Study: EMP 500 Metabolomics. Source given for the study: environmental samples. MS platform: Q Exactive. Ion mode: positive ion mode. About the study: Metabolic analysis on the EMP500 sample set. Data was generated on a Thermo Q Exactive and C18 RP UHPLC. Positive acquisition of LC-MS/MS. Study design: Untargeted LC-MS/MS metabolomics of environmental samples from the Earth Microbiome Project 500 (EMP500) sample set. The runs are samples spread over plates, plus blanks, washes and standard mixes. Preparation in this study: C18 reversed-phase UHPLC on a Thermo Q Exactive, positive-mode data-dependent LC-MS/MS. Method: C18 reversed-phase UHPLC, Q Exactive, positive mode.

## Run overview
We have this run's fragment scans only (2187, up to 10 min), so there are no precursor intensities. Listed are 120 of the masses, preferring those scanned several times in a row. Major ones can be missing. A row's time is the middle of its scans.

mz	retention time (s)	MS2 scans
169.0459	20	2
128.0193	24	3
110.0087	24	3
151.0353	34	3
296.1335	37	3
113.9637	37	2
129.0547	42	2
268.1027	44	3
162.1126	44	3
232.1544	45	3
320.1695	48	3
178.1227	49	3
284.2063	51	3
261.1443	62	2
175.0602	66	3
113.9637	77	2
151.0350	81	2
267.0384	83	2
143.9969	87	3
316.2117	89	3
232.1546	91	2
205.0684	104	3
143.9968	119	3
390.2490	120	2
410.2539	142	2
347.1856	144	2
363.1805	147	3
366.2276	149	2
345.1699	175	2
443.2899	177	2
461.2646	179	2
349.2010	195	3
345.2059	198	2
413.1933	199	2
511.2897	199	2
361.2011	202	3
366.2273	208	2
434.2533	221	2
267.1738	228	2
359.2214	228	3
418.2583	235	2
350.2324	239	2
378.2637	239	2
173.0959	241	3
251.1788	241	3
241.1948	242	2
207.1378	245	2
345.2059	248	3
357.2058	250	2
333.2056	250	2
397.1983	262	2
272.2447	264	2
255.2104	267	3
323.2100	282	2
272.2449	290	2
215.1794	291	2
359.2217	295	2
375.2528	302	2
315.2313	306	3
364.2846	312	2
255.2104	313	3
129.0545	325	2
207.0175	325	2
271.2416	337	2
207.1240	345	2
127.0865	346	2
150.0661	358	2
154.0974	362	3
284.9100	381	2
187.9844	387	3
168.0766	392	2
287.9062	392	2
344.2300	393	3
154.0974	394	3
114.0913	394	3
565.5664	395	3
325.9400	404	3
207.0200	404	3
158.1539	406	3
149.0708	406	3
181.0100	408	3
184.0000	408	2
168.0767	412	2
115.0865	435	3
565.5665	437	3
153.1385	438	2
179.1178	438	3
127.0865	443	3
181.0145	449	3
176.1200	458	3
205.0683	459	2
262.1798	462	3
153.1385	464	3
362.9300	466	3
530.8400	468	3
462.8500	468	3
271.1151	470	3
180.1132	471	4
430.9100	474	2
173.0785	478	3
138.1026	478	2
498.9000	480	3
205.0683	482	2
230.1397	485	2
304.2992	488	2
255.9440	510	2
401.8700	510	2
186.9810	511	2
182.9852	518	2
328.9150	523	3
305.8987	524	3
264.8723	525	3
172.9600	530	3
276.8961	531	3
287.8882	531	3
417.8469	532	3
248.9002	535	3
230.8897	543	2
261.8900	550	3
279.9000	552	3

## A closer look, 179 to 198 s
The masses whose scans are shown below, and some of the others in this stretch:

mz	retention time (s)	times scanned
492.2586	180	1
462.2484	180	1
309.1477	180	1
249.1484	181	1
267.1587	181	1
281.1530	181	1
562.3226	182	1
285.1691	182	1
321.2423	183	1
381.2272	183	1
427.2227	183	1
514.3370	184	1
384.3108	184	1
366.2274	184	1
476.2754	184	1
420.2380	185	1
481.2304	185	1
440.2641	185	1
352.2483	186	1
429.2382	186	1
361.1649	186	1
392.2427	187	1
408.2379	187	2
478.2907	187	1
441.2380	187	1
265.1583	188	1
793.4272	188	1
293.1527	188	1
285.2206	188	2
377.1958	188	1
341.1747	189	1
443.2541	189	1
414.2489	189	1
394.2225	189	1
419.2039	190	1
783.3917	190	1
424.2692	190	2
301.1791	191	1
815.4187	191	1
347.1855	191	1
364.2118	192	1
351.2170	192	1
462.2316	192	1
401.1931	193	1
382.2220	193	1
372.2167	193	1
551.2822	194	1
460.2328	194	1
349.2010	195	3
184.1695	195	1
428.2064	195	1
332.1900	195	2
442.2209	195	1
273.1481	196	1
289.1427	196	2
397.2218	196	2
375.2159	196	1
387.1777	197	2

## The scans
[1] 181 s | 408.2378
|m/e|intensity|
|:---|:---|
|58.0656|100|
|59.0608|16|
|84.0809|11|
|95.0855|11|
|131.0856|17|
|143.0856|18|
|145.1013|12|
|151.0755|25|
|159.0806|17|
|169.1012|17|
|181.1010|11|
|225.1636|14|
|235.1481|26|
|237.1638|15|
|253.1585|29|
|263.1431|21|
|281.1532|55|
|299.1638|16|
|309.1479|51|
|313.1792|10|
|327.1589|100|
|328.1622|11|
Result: Ion formula C22H34NO6+; adduct and structure open. Estimated probability 1.00.
Peak assignments:
327.1589 = C20H23O4+
313.1792 = C20H25O3+
309.1479 = C20H21O3+
299.1638 = C19H23O3+
281.1532 = C19H21O2+
263.1431 = C19H19O+
225.1636 = C17H21+ (loss of C5H13NO6)
181.1010 = C14H13+
169.1012 = C13H13+
159.0806 = C11H11O+
151.0755 = C9H11O2+
145.1013 = C11H13+
143.0856 = C11H11+
131.0856 = C10H11+
95.0855 = C7H11+

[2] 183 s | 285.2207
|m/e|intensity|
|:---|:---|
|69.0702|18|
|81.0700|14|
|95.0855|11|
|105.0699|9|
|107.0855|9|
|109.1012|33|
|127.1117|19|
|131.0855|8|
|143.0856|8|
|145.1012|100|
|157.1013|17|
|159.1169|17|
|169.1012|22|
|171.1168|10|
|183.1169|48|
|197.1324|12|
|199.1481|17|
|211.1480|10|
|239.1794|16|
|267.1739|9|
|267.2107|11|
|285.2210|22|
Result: Ion formula C20H29O+; adduct and structure open. Estimated probability 1.00.
Peak assignments:
285.2210 = C20H29O+ (precursor)
267.2107 = C20H27+ (loss of H2O)
239.1794 = C18H23+ (loss of C2H6O)
211.1480 = C16H19+ (loss of C4H10O)
199.1481 = C15H19+ (loss of C5H10O)
197.1324 = C15H17+ (loss of C5H12O)
183.1169 = C14H15+ (loss of C6H14O)
171.1168 = C13H15+ (loss of C7H14O)
169.1012 = C13H13+ (loss of C7H16O)
159.1169 = C12H15+ (loss of C8H14O)
157.1013 = C12H13+ (loss of C8H16O)
145.1012 = C11H13+ (loss of C9H16O)
143.0856 = C11H11+ (loss of C9H18O)
131.0855 = C10H11+ (loss of C10H18O)
127.1117 = C8H15O+ (loss of C12H14)
109.1012 = C8H13+ (loss of C12H16O)
107.0855 = C8H11+ (loss of C12H18O)
105.0699 = C8H9+ (loss of C12H20O)
95.0855 = C7H11+ (loss of C13H18O)
81.0700 = C6H9+
69.0702 = C5H9+

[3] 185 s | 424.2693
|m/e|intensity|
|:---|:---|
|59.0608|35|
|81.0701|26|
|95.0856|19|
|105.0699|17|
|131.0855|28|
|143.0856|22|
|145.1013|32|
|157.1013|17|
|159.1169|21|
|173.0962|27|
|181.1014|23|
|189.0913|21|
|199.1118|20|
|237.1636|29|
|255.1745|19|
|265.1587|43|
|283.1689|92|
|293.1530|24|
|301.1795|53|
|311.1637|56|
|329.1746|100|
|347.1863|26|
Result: Likely formula C23H34O6 ([M+NH4]+, ion C23H38NO6+). Estimated probability 0.98.
Peak assignments:
347.1863 = C20H27O5+
329.1746 = C20H25O4+
311.1637 = C20H23O3+
293.1530 = C20H21O2+
199.1118 = C14H15O+
189.0913 = C12H13O2+
181.1014 = C14H13+
173.0962 = C12H13O+
159.1169 = C12H15+
157.1013 = C12H13+
145.1013 = C11H13+
143.0856 = C11H11+
131.0855 = C10H11+
105.0699 = C8H9+
95.0856 = C7H11+
81.0701 = C6H9+

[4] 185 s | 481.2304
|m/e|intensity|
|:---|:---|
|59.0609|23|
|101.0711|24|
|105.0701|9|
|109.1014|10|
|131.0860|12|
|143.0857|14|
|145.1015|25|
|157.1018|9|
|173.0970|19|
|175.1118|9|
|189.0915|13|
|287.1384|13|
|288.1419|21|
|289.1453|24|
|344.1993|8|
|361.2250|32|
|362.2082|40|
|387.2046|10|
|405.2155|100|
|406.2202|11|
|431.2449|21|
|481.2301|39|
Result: Likely formula C25H34N2O6 ([M+Na]+, ion C25H34N2NaO6+). This ion alone may not settle the call. Estimated probability 0.71.
Peak assignments:
481.2301 = C25H34N2NaO6+ (precursor)
362.2082 = C22H29NNaO2+ (loss of C3H5NO4)
361.2250 = C22H30N2NaO+ (loss of C3H4O5)
289.1453 = C18H20NNaO+•
288.1419 = C11H23NNaO6+ (loss of C14H11N)
287.1384 = C16H19N2O3+ (loss of C9H15NaO3)
189.0915 = C12H13O2+
175.1118 = C12H15O+
173.0970 = C12H13O+
157.1018 = C12H13+
145.1015 = C11H13+
143.0857 = C11H11+
131.0860 = C10H11+
109.1014 = C8H13+
105.0701 = C8H9+
101.0711 = C4H9N2O+
59.0609 = C2H7N2+

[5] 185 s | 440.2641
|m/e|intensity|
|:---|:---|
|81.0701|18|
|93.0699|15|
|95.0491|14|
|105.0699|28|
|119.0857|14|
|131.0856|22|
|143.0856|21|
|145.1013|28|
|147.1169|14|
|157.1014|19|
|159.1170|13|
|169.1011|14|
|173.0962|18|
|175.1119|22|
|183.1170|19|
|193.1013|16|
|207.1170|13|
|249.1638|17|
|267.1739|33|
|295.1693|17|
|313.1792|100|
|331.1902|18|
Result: Likely formula C23H34O7 ([M+NH4]+, ion C23H38NO7+). Estimated probability 0.99.
Peak assignments:
331.1902 = C20H27O4+
313.1792 = C20H25O3+
295.1693 = C20H23O2+
207.1170 = C16H15+
193.1013 = C15H13+
183.1170 = C14H15+
175.1119 = C12H15O+
173.0962 = C12H13O+
169.1011 = C13H13+
159.1170 = C12H15+
157.1014 = C12H13+
147.1169 = C11H15+
145.1013 = C11H13+
143.0856 = C11H11+
131.0856 = C10H11+
119.0857 = C9H11+
105.0699 = C8H9+
95.0491 = C6H7O+
93.0699 = C7H9+
81.0701 = C6H9+

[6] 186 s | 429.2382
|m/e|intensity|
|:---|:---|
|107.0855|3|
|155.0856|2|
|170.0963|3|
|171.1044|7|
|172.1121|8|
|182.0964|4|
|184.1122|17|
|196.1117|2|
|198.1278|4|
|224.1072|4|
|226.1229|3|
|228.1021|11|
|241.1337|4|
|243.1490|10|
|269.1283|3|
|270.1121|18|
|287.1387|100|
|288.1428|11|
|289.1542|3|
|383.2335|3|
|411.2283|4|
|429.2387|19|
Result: Ion formula C24H33N2O5+; adduct and structure open. Estimated probability 0.99.
Peak assignments:
429.2387 = C24H33N2O5+ (precursor)
411.2283 = C24H31N2O4+ (loss of H2O)
287.1387 = C16H19N2O3+ (loss of C8H14O2)
270.1121 = C16H16NO3+ (loss of C8H17NO2)
243.1490 = C15H19N2O+ (loss of C9H14O4)
241.1337 = C15H17N2O+ (loss of C9H16O4)
228.1021 = C14H14NO2+
224.1072 = C15H14NO+
198.1278 = C14H16N+
184.1122 = C13H14N+
182.0964 = C13H12N+
172.1121 = C12H14N+

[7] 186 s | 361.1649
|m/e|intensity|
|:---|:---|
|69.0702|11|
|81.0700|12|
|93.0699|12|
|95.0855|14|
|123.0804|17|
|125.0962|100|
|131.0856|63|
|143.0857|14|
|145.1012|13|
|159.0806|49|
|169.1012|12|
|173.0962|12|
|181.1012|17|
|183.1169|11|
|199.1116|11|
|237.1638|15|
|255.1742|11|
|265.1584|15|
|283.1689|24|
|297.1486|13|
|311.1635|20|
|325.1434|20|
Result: Likely formula C20H24O6 ([M+H]+, ion C20H25O6+). Estimated probability 0.77.
Peak assignments:
325.1434 = C20H21O4+ (loss of 2 H2O)
297.1486 = C19H21O3+ (loss of CH2O2 + H2O)
283.1689 = C19H23O2+ (loss of CH2O4)
265.1584 = C19H21O+ (loss of CH4O5)
255.1742 = C18H23O+ (loss of C2H2O5)
237.1638 = C18H21+ (loss of C2H4O6)
199.1116 = C14H15O+ (loss of C6H10O5)
183.1169 = C14H15+ (loss of C6H10O6)
181.1012 = C14H13+ (loss of C6H12O6)
173.0962 = C12H13O+ (loss of C8H12O5)
169.1012 = C13H13+ (loss of C7H12O6)
159.0806 = C11H11O+
145.1012 = C11H13+
143.0857 = C11H11+
131.0856 = C10H11+
125.0962 = C8H13O+
123.0804 = C8H11O+
95.0855 = C7H11+
93.0699 = C7H9+
81.0700 = C6H9+
69.0702 = C5H9+
Structure candidates for C20H24O6 [M+H]+, most likely first:
Triptolide, CC(C)C12OC1C1OC13C1(C)CCC4=C(COC4=O)C1CC1OC13C2O 17%
not listed 83%

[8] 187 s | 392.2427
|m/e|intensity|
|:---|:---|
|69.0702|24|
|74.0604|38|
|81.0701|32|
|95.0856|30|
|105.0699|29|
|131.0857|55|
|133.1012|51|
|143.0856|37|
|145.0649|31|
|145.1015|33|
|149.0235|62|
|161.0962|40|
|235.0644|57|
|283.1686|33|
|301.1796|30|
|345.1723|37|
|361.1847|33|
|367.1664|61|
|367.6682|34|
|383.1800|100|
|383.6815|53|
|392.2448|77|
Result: Best ion formula, uncertain: C22H34NO5+. Estimated probability 0.60.
Peak assignments:
392.2448 = C22H34NO5+ (precursor)
301.1796 = C19H25O3+ (loss of C3H9NO2)
283.1686 = C19H23O2+
161.0962 = C11H13O+
149.0235 = C8H5O3+
145.1015 = C11H13+
145.0649 = C10H9O+
143.0856 = C11H11+
133.1012 = C10H13+
131.0857 = C10H11+
105.0699 = C8H9+
95.0856 = C7H11+
81.0701 = C6H9+
69.0702 = C5H9+

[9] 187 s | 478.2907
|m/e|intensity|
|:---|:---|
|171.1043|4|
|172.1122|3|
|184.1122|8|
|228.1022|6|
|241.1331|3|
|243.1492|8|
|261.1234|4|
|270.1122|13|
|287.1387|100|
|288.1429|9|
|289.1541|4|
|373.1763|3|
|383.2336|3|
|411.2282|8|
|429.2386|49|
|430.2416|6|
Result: Best ion formula, uncertain: C25H40N3O6+. Estimated probability 0.77.
Peak assignments:
429.2386 = C24H33N2O5+
411.2282 = C24H31N2O4+
287.1387 = C16H19N2O3+ (loss of C9H21NO3)
243.1492 = C15H19N2O+
228.1022 = C14H14NO2+
184.1122 = C13H14N+

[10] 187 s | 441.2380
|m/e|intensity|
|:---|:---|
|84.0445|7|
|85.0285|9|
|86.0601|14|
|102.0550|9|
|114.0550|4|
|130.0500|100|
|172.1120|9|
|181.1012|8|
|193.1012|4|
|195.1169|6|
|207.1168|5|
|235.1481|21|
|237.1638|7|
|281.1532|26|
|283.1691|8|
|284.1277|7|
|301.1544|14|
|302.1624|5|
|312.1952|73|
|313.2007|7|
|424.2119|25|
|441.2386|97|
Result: Ion formula C25H33N2O5+; adduct and structure open. Estimated probability 0.99.
Peak assignments:
441.2386 = C25H33N2O5+ (precursor)
424.2119 = C25H30NO5+ (loss of NH3)
312.1952 = C20H26NO2+ (loss of C5H7NO3)
301.1544 = C17H21N2O3+ (loss of C8H12O2)
284.1277 = C17H18NO3+ (loss of C8H15NO2)
283.1691 = C19H23O2+ (loss of C6H10N2O3)
281.1532 = C19H21O2+ (loss of C6H12N2O3)
237.1638 = C18H21+
235.1481 = C18H19+
207.1168 = C16H15+
195.1169 = C15H15+
193.1012 = C15H13+
181.1012 = C14H13+
172.1120 = C12H14N+
130.0500 = C5H8NO3+
114.0550 = C5H8NO2+
102.0550 = C4H8NO2+
86.0601 = C4H8NO+
85.0285 = C4H5O2+
84.0445 = C4H6NO+

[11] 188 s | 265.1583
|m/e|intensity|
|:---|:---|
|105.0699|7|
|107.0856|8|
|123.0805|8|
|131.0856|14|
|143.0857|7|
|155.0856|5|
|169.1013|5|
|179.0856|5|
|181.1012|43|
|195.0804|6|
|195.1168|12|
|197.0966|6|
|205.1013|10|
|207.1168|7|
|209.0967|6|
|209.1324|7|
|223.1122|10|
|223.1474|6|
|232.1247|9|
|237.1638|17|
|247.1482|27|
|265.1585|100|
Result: Ion formula C19H21O+; adduct and structure open. Estimated probability 0.99.
Peak assignments:
265.1585 = C19H21O+ (precursor)
247.1482 = C19H19+ (loss of H2O)
237.1638 = C18H21+ (loss of CO)
232.1247 = C18H16+•
223.1474 = C17H19+ (loss of C2H2O)
223.1122 = C16H15O+ (loss of C3H6)
209.1324 = C16H17+ (loss of C3H4O)
209.0967 = C15H13O+ (loss of C4H8)
207.1168 = C16H15+ (loss of C3H6O)
205.1013 = C16H13+ (loss of C3H8O)
197.0966 = C14H13O+ (loss of C5H8)
195.1168 = C15H15+ (loss of C4H6O)
195.0804 = C14H11O+ (loss of C5H10)
181.1012 = C14H13+ (loss of C5H8O)
179.0856 = C14H11+ (loss of C5H10O)
169.1013 = C13H13+ (loss of C6H8O)
155.0856 = C12H11+ (loss of C7H10O)
143.0857 = C11H11+ (loss of C8H10O)
131.0856 = C10H11+ (loss of C9H10O)
123.0805 = C8H11O+ (loss of C11H10)
107.0856 = C8H11+ (loss of C11H10O)
105.0699 = C8H9+ (loss of C11H12O)

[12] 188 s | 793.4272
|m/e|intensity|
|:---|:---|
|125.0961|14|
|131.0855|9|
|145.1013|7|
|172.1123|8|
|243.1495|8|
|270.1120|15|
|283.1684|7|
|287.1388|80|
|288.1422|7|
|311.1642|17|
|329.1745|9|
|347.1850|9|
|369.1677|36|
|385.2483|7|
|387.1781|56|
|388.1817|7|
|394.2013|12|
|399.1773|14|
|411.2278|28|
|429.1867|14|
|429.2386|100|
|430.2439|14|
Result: Small ions: 172.1123 C12H14N+, 145.1013 C11H13+, 131.0855 C10H11+. No formula scored well. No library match.

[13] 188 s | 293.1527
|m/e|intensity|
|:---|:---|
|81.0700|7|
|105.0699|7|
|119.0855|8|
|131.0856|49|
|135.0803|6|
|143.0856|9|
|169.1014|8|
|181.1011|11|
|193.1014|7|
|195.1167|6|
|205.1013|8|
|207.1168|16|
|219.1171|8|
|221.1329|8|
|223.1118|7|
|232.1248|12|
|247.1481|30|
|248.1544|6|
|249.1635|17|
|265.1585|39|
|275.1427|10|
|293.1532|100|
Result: Best ion formula, uncertain: C20H21O2+. Estimated probability 0.78.
Peak assignments:
293.1532 = C20H21O2+ (precursor)
275.1427 = C20H19O+ (loss of H2O)
265.1585 = C19H21O+ (loss of CO)
249.1635 = C19H21+ (loss of CO2)
247.1481 = C19H19+ (loss of CH2O2)
232.1248 = C18H16+•
223.1118 = C16H15O+ (loss of C4H6O)
221.1329 = C17H17+ (loss of C3H4O2)
219.1171 = C17H15+ (loss of C3H6O2)
207.1168 = C16H15+ (loss of C4H6O2)
205.1013 = C16H13+ (loss of C4H8O2)
195.1167 = C15H15+ (loss of C5H6O2)
193.1014 = C15H13+ (loss of C5H8O2)
181.1011 = C14H13+ (loss of C6H8O2)
169.1014 = C13H13+ (loss of C7H8O2)
143.0856 = C11H11+ (loss of C9H10O2)
135.0803 = C9H11O+ (loss of C11H10O)
131.0856 = C10H11+ (loss of C10H10O2)
119.0855 = C9H11+ (loss of C11H10O2)
105.0699 = C8H9+ (loss of C12H12O2)
81.0700 = C6H9+

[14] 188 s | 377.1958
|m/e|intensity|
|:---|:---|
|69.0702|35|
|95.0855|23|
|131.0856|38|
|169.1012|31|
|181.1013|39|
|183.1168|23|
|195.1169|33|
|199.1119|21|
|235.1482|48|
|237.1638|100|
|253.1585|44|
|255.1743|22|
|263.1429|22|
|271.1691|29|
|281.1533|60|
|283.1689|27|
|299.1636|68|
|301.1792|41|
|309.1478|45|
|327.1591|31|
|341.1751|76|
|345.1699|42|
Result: Ion formula C21H29O6+; adduct and structure open. Estimated probability 0.99.
Peak assignments:
345.1699 = C20H25O5+ (loss of CH4O)
341.1751 = C21H25O4+ (loss of 2 H2O)
327.1591 = C20H23O4+
309.1478 = C20H21O3+
301.1792 = C19H25O3+ (loss of C2H4O3)
299.1636 = C19H23O3+ (loss of C2H6O3)
283.1689 = C19H23O2+ (loss of C2H6O4)
281.1533 = C19H21O2+
271.1691 = C18H23O2+ (loss of C3H6O4)
263.1429 = C19H19O+
255.1743 = C18H23O+ (loss of C3H6O5)
253.1585 = C18H21O+ (loss of C3H8O5)
237.1638 = C18H21+ (loss of C3H8O6)
235.1482 = C18H19+
199.1119 = C14H15O+ (loss of C7H14O5)
195.1169 = C15H15+ (loss of C6H14O6)
183.1168 = C14H15+ (loss of C7H14O6)
181.1013 = C14H13+ (loss of C7H16O6)
169.1012 = C13H13+
131.0856 = C10H11+
95.0855 = C7H11+
69.0702 = C5H9+

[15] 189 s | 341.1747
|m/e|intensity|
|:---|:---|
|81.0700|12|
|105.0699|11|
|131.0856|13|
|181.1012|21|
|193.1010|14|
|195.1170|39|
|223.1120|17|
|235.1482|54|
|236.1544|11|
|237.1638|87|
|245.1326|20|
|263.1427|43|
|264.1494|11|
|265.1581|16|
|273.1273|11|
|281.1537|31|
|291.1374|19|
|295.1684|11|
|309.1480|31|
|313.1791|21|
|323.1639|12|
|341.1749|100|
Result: Ion formula C21H25O4+; adduct and structure open. Estimated probability 0.99.
Peak assignments:
341.1749 = C21H25O4+ (precursor)
323.1639 = C21H23O3+ (loss of H2O)
313.1791 = C20H25O3+ (loss of CO)
309.1480 = C20H21O3+ (loss of CH4O)
295.1684 = C20H23O2+ (loss of CH2O2)
291.1374 = C20H19O2+
281.1537 = C19H21O2+ (loss of C2H4O2)
273.1273 = C20H17O+
265.1581 = C19H21O+ (loss of C2H4O3)
264.1494 = C19H20O+•
263.1427 = C19H19O+ (loss of C2H6O3)
245.1326 = C19H17+
237.1638 = C18H21+ (loss of C3H4O4)
235.1482 = C18H19+ (loss of C3H6O4)
223.1120 = C16H15O+ (loss of C5H10O3)
195.1170 = C15H15+ (loss of C6H10O4)
193.1010 = C15H13+ (loss of C6H12O4)
181.1012 = C14H13+ (loss of C7H12O4)
131.0856 = C10H11+
105.0699 = C8H9+
81.0700 = C6H9+

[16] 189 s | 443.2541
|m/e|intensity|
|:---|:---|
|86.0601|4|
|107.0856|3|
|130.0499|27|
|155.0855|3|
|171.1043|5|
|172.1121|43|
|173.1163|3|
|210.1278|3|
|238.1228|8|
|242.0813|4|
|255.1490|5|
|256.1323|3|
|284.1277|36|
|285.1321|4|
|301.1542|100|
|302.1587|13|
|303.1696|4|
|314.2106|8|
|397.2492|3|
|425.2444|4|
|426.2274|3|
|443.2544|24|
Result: Ion formula C25H35N2O5+; adduct and structure open. Estimated probability 1.00.
Peak assignments:
443.2544 = C25H35N2O5+ (precursor)
314.2106 = C20H28NO2+ (loss of C5H7NO3)
301.1542 = C17H21N2O3+ (loss of C8H14O2)
284.1277 = C17H18NO3+ (loss of C8H17NO2)
255.1490 = C16H19N2O+ (loss of C9H16O4)
242.0813 = C14H12NO3+
238.1228 = C16H16NO+
172.1121 = C12H14N+
130.0499 = C5H8NO3+
86.0601 = C4H8NO+

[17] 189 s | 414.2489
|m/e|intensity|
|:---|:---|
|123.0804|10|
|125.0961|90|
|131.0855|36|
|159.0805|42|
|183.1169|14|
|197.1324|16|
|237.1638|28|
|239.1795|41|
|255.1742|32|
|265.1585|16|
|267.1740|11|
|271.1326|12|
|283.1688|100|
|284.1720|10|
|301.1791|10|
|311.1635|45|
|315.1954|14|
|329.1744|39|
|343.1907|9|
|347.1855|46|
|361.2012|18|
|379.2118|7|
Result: Candidate ion formulas, none certain: C21H36NO7+, score 0.75. Under C21H36NO7+: assigned ions: 379.2118 C21H31O6+, 361.2012 C21H29O5+, 347.1855 C20H27O5+, 343.1907 C21H27O4+, 329.1744 C20H25O4+, 315.1954 C20H27O3+, 311.1635 C20H23O3+, 301.1791 C19H25O3+, 283.1688 C19H23O2+, 267.1740 C19H23O+, 265.1585 C19H21O+, 255.1742 C18H23O+, 239.1795 C18H23+, 237.1638 C18H21+, 197.1324 C15H17+, 183.1169 C14H15+, 159.0805 C11H11O+, 131.0855 C10H11+, 125.0961 C8H13O+, 123.0804 C8H11O+. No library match.

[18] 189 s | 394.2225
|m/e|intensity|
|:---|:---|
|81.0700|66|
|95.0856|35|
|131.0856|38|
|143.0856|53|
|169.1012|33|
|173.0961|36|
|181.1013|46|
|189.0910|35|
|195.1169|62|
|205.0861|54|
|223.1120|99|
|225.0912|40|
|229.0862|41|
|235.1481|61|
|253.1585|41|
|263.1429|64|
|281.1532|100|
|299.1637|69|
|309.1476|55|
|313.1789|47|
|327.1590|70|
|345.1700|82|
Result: Ion formula C21H32NO6+; adduct and structure open. Estimated probability 0.99.
Peak assignments:
345.1700 = C20H25O5+
327.1590 = C20H23O4+
313.1789 = C20H25O3+
309.1476 = C20H21O3+
299.1637 = C19H23O3+
281.1532 = C19H21O2+
263.1429 = C19H19O+
253.1585 = C18H21O+
235.1481 = C18H19+
205.0861 = C12H13O3+ (loss of C9H19NO3)
195.1169 = C15H15+
189.0910 = C12H13O2+
181.1013 = C14H13+
173.0961 = C12H13O+
169.1012 = C13H13+
143.0856 = C11H11+
131.0856 = C10H11+
95.0856 = C7H11+
81.0700 = C6H9+

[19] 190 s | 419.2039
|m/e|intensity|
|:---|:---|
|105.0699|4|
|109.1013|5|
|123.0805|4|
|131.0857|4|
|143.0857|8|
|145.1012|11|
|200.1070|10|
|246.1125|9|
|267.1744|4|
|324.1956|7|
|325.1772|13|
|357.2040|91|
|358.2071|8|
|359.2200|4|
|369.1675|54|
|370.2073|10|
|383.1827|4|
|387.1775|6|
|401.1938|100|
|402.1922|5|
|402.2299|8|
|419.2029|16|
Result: Likely formula C21H32O7 ([M+Na]+, ion C21H32NaO7+). Estimated probability 0.99.
Peak assignments:
419.2029 = C21H32NaO7+ (precursor)
401.1938 = C21H30NaO6+ (loss of H2O)
387.1775 = C20H28NaO6+ (loss of CH4O)
357.2040 = C20H30NaO4+ (loss of CH2O3)
325.1772 = C19H26NaO3+ (loss of C2H6O4)
145.1012 = C11H13+
143.0857 = C11H11+
131.0857 = C10H11+
123.0805 = C8H11O+
109.1013 = C8H13+
105.0699 = C8H9+

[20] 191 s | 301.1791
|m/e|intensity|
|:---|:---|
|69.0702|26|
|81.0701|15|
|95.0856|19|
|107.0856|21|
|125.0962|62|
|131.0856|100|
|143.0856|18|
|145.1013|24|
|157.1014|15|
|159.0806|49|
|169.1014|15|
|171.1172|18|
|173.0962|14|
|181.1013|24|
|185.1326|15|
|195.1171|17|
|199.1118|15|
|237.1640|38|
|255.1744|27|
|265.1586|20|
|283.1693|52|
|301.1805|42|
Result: Ion formula C19H25O3+; adduct and structure open. Estimated probability 0.99.
Peak assignments:
301.1805 = C19H25O3+ (precursor)
283.1693 = C19H23O2+ (loss of H2O)
265.1586 = C19H21O+ (loss of 2 H2O)
255.1744 = C18H23O+ (loss of CH2O2)
237.1640 = C18H21+ (loss of CH2O2 + H2O)
199.1118 = C14H15O+ (loss of C5H10O2)
195.1171 = C15H15+ (loss of C4H10O3)
185.1326 = C14H17+ (loss of C5H8O3)
181.1013 = C14H13+ (loss of C5H12O3)
173.0962 = C12H13O+ (loss of C7H12O2)
171.1172 = C13H15+ (loss of C6H10O3)
169.1014 = C13H13+ (loss of C6H12O3)
159.0806 = C11H11O+ (loss of C8H14O2)
157.1014 = C12H13+ (loss of C7H12O3)
145.1013 = C11H13+ (loss of C8H12O3)
143.0856 = C11H11+ (loss of C8H14O3)
131.0856 = C10H11+ (loss of C9H14O3)
125.0962 = C8H13O+ (loss of C11H12O2)
107.0856 = C8H11+ (loss of C11H14O3)
95.0856 = C7H11+
81.0701 = C6H9+
69.0702 = C5H9+

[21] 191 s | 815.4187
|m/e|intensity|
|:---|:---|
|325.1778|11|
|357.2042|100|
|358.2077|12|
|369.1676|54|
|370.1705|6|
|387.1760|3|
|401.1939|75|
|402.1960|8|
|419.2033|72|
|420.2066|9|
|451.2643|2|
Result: Appears at about the same time as scan 19, and the two masses fit one molecule, C21H32O7, as [M+Na]+ there and [2M+Na]+ here. That would make the ion C42H64NaO14+.
Peak assignments:
419.2033 = C21H32NaO7+
325.1778 = C19H26NaO3+

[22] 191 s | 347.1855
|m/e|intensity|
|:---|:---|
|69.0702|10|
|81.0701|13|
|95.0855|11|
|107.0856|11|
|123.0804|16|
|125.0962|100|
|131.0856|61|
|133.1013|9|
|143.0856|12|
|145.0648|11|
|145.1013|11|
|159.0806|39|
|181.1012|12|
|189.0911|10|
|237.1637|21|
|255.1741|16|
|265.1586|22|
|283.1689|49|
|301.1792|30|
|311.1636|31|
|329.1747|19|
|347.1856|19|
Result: Ion formula C20H27O5+; adduct and structure open. Estimated probability 1.00.
Peak assignments:
347.1856 = C20H27O5+ (precursor)
329.1747 = C20H25O4+ (loss of H2O)
311.1636 = C20H23O3+ (loss of 2 H2O)
301.1792 = C19H25O3+ (loss of CH2O2)
283.1689 = C19H23O2+ (loss of CH2O2 + H2O)
265.1586 = C19H21O+
255.1741 = C18H23O+ (loss of C2H4O4)
237.1637 = C18H21+ (loss of C2H6O5)
189.0911 = C12H13O2+ (loss of C8H14O3)
181.1012 = C14H13+ (loss of C6H14O5)
159.0806 = C11H11O+ (loss of C9H16O4)
145.1013 = C11H13+
145.0648 = C10H9O+
143.0856 = C11H11+
133.1013 = C10H13+
131.0856 = C10H11+
125.0962 = C8H13O+
123.0804 = C8H11O+
107.0856 = C8H11+
95.0855 = C7H11+
81.0701 = C6H9+
69.0702 = C5H9+

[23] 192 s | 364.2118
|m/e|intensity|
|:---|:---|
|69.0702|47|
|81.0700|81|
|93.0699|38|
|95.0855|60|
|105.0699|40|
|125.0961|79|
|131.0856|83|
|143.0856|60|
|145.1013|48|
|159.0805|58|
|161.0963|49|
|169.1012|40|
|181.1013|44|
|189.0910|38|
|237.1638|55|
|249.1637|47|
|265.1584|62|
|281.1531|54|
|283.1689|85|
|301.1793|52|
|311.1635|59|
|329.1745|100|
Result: Ion formula C20H30NO5+; adduct and structure open. Estimated probability 0.99.
Peak assignments:
329.1745 = C20H25O4+ (loss of H2O + NH3)
311.1635 = C20H23O3+ (loss of 2 H2O + NH3)
301.1793 = C19H25O3+ (loss of CH5NO2)
283.1689 = C19H23O2+
281.1531 = C19H21O2+
265.1584 = C19H21O+
249.1637 = C19H21+
237.1638 = C18H21+
189.0910 = C12H13O2+ (loss of C8H17NO3)
181.1013 = C14H13+
169.1012 = C13H13+ (loss of C7H17NO5)
161.0963 = C11H13O+
159.0805 = C11H11O+
145.1013 = C11H13+
143.0856 = C11H11+
131.0856 = C10H11+
125.0961 = C8H13O+
105.0699 = C8H9+
95.0855 = C7H11+
93.0699 = C7H9+
81.0700 = C6H9+
69.0702 = C5H9+

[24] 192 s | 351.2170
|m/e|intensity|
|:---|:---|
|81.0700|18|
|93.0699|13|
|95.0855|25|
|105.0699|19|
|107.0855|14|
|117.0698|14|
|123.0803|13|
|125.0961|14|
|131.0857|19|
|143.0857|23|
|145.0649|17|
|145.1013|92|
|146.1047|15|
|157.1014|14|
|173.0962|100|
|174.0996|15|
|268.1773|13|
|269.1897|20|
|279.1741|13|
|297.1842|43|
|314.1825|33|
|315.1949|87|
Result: Likely formula C20H30O5 ([M+H]+, ion C20H31O5+). Estimated probability 0.82.
Peak assignments:
315.1949 = C20H27O3+ (loss of 2 H2O)
297.1842 = C20H25O2+ (loss of 3 H2O)
279.1741 = C20H23O+
269.1897 = C19H25O+
173.0962 = C12H13O+ (loss of C8H18O4)
157.1014 = C12H13+ (loss of C8H18O5)
145.1013 = C11H13+
145.0649 = C10H9O+
143.0857 = C11H11+
131.0857 = C10H11+
125.0961 = C8H13O+
123.0803 = C8H11O+
117.0698 = C9H9+
107.0855 = C8H11+
105.0699 = C8H9+
95.0855 = C7H11+
93.0699 = C7H9+
81.0700 = C6H9+

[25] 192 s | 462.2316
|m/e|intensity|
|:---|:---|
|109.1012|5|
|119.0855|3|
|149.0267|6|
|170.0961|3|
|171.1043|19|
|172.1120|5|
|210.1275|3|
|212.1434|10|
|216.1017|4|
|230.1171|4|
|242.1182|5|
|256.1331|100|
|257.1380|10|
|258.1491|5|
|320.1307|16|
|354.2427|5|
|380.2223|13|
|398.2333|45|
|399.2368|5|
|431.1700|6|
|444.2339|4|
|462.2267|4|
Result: Best ion formula, uncertain: C21H36NO10+. This spectrum alone may not be enough to confirm it. Some main peaks are unassigned, so the spectrum may be mixed.

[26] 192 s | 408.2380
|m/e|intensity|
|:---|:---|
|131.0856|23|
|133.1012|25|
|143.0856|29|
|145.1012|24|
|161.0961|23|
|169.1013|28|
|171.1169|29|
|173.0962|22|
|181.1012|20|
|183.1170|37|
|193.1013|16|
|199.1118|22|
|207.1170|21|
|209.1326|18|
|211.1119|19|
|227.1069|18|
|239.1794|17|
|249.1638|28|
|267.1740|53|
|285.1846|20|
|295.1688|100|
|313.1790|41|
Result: Likely formula C22H30O6 ([M+NH4]+, ion C22H34NO6+). Estimated probability 0.99.
Peak assignments:
313.1790 = C20H25O3+
295.1688 = C20H23O2+
285.1846 = C19H25O2+ (loss of C3H9NO4)
267.1740 = C19H23O+
249.1638 = C19H21+
239.1794 = C18H23+ (loss of C4H11NO6)
211.1119 = C15H15O+
209.1326 = C16H17+
207.1170 = C16H15+
199.1118 = C14H15O+
193.1013 = C15H13+
183.1170 = C14H15+
181.1012 = C14H13+
173.0962 = C12H13O+
171.1169 = C13H15+
169.1013 = C13H13+
161.0961 = C11H13O+
145.1012 = C11H13+
143.0856 = C11H11+
133.1012 = C10H13+
131.0856 = C10H11+

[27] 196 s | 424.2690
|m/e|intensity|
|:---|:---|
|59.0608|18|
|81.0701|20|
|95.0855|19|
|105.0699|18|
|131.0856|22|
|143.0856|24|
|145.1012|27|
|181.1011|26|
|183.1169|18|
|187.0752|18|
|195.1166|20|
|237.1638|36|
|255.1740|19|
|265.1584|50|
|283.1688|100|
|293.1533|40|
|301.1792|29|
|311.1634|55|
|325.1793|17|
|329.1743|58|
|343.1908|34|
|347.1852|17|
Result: Likely formula C23H34O6 ([M+NH4]+, ion C23H38NO6+). Estimated probability 0.99.
Peak assignments:
347.1852 = C20H27O5+
343.1908 = C21H27O4+
329.1743 = C20H25O4+
325.1793 = C21H25O3+
311.1634 = C20H23O3+
293.1533 = C20H21O2+
195.1166 = C15H15+
187.0752 = C12H11O2+
183.1169 = C14H15+
181.1011 = C14H13+
145.1012 = C11H13+
143.0856 = C11H11+
131.0856 = C10H11+
105.0699 = C8H9+
95.0855 = C7H11+
81.0701 = C6H9+

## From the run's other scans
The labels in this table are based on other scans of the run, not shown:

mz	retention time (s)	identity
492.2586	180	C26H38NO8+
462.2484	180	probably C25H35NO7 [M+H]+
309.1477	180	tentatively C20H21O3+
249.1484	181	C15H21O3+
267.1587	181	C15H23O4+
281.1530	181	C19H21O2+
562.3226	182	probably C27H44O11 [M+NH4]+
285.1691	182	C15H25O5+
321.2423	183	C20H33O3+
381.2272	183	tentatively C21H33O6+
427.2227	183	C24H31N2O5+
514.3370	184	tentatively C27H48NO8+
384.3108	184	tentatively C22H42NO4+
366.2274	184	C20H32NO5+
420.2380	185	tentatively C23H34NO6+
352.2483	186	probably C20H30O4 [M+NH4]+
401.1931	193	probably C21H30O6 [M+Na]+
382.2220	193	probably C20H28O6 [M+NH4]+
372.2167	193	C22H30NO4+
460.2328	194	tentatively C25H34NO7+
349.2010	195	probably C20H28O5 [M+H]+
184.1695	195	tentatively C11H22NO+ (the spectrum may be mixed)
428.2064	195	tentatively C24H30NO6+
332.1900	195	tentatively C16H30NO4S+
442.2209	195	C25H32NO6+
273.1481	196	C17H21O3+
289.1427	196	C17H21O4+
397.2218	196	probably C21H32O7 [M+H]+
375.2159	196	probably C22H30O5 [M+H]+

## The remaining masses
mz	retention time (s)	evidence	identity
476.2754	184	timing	probably [M+NH4]+ of the molecule that gives 481.2304 (C25H34N2O6)
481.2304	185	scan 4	probably C25H34N2O6 [M+Na]+
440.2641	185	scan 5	probably C23H34O7 [M+NH4]+
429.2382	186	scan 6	C24H33N2O5+
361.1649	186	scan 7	probably C20H24O6 [M+H]+
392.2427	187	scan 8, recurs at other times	tentatively C22H34NO5+ (perhaps background, or a peak's tail)
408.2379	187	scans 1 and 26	probably C22H30O6 [M+NH4]+
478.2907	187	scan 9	tentatively C25H40N3O6+
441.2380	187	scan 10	C25H33N2O5+
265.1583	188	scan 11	C19H21O+
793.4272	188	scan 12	not assigned
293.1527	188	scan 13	tentatively C20H21O2+
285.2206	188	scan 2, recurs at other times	C20H29O+ (perhaps background, or a peak's tail)
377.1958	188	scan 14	C21H29O6+
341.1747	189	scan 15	C21H25O4+
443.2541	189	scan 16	C25H35N2O5+
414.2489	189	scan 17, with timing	probably [M+NH4]+ of the molecule that gives 419.2039 (C21H32O7)
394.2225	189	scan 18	C21H32NO6+
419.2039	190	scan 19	probably C21H32O7 [M+Na]+
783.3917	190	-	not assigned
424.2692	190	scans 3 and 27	probably C23H34O6 [M+NH4]+
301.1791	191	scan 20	C19H25O3+
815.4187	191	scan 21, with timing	probably [2M+Na]+ of the molecule that gives 419.2039 (C21H32O7)
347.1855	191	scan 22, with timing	probably [M+H-H2O]+ of the molecule that gives 382.2220 (C20H28O6)
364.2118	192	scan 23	C20H30NO5+
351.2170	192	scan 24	probably C20H30O5 [M+H]+
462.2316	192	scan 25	tentatively C21H36NO10+ (the spectrum may be mixed)
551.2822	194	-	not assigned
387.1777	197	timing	probably [M+Na]+ of the molecule that gives 382.2220 (C20H28O6)

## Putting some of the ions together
- At 185 s, 2 masses probably come from one molecule, C25H34N2O6: 481.2304 [M+Na]+ and 476.2754 [M+NH4]+.
- At 190 s, 3 masses probably come from one molecule, C21H32O7: 419.2039 [M+Na]+, 414.2489 [M+NH4]+ and 815.4187 [2M+Na]+.
- At 193 s, 3 masses probably come from one molecule, C20H28O6: 382.2220 [M+NH4]+, 387.1777 [M+Na]+ and 347.1855 [M+H-H2O]+.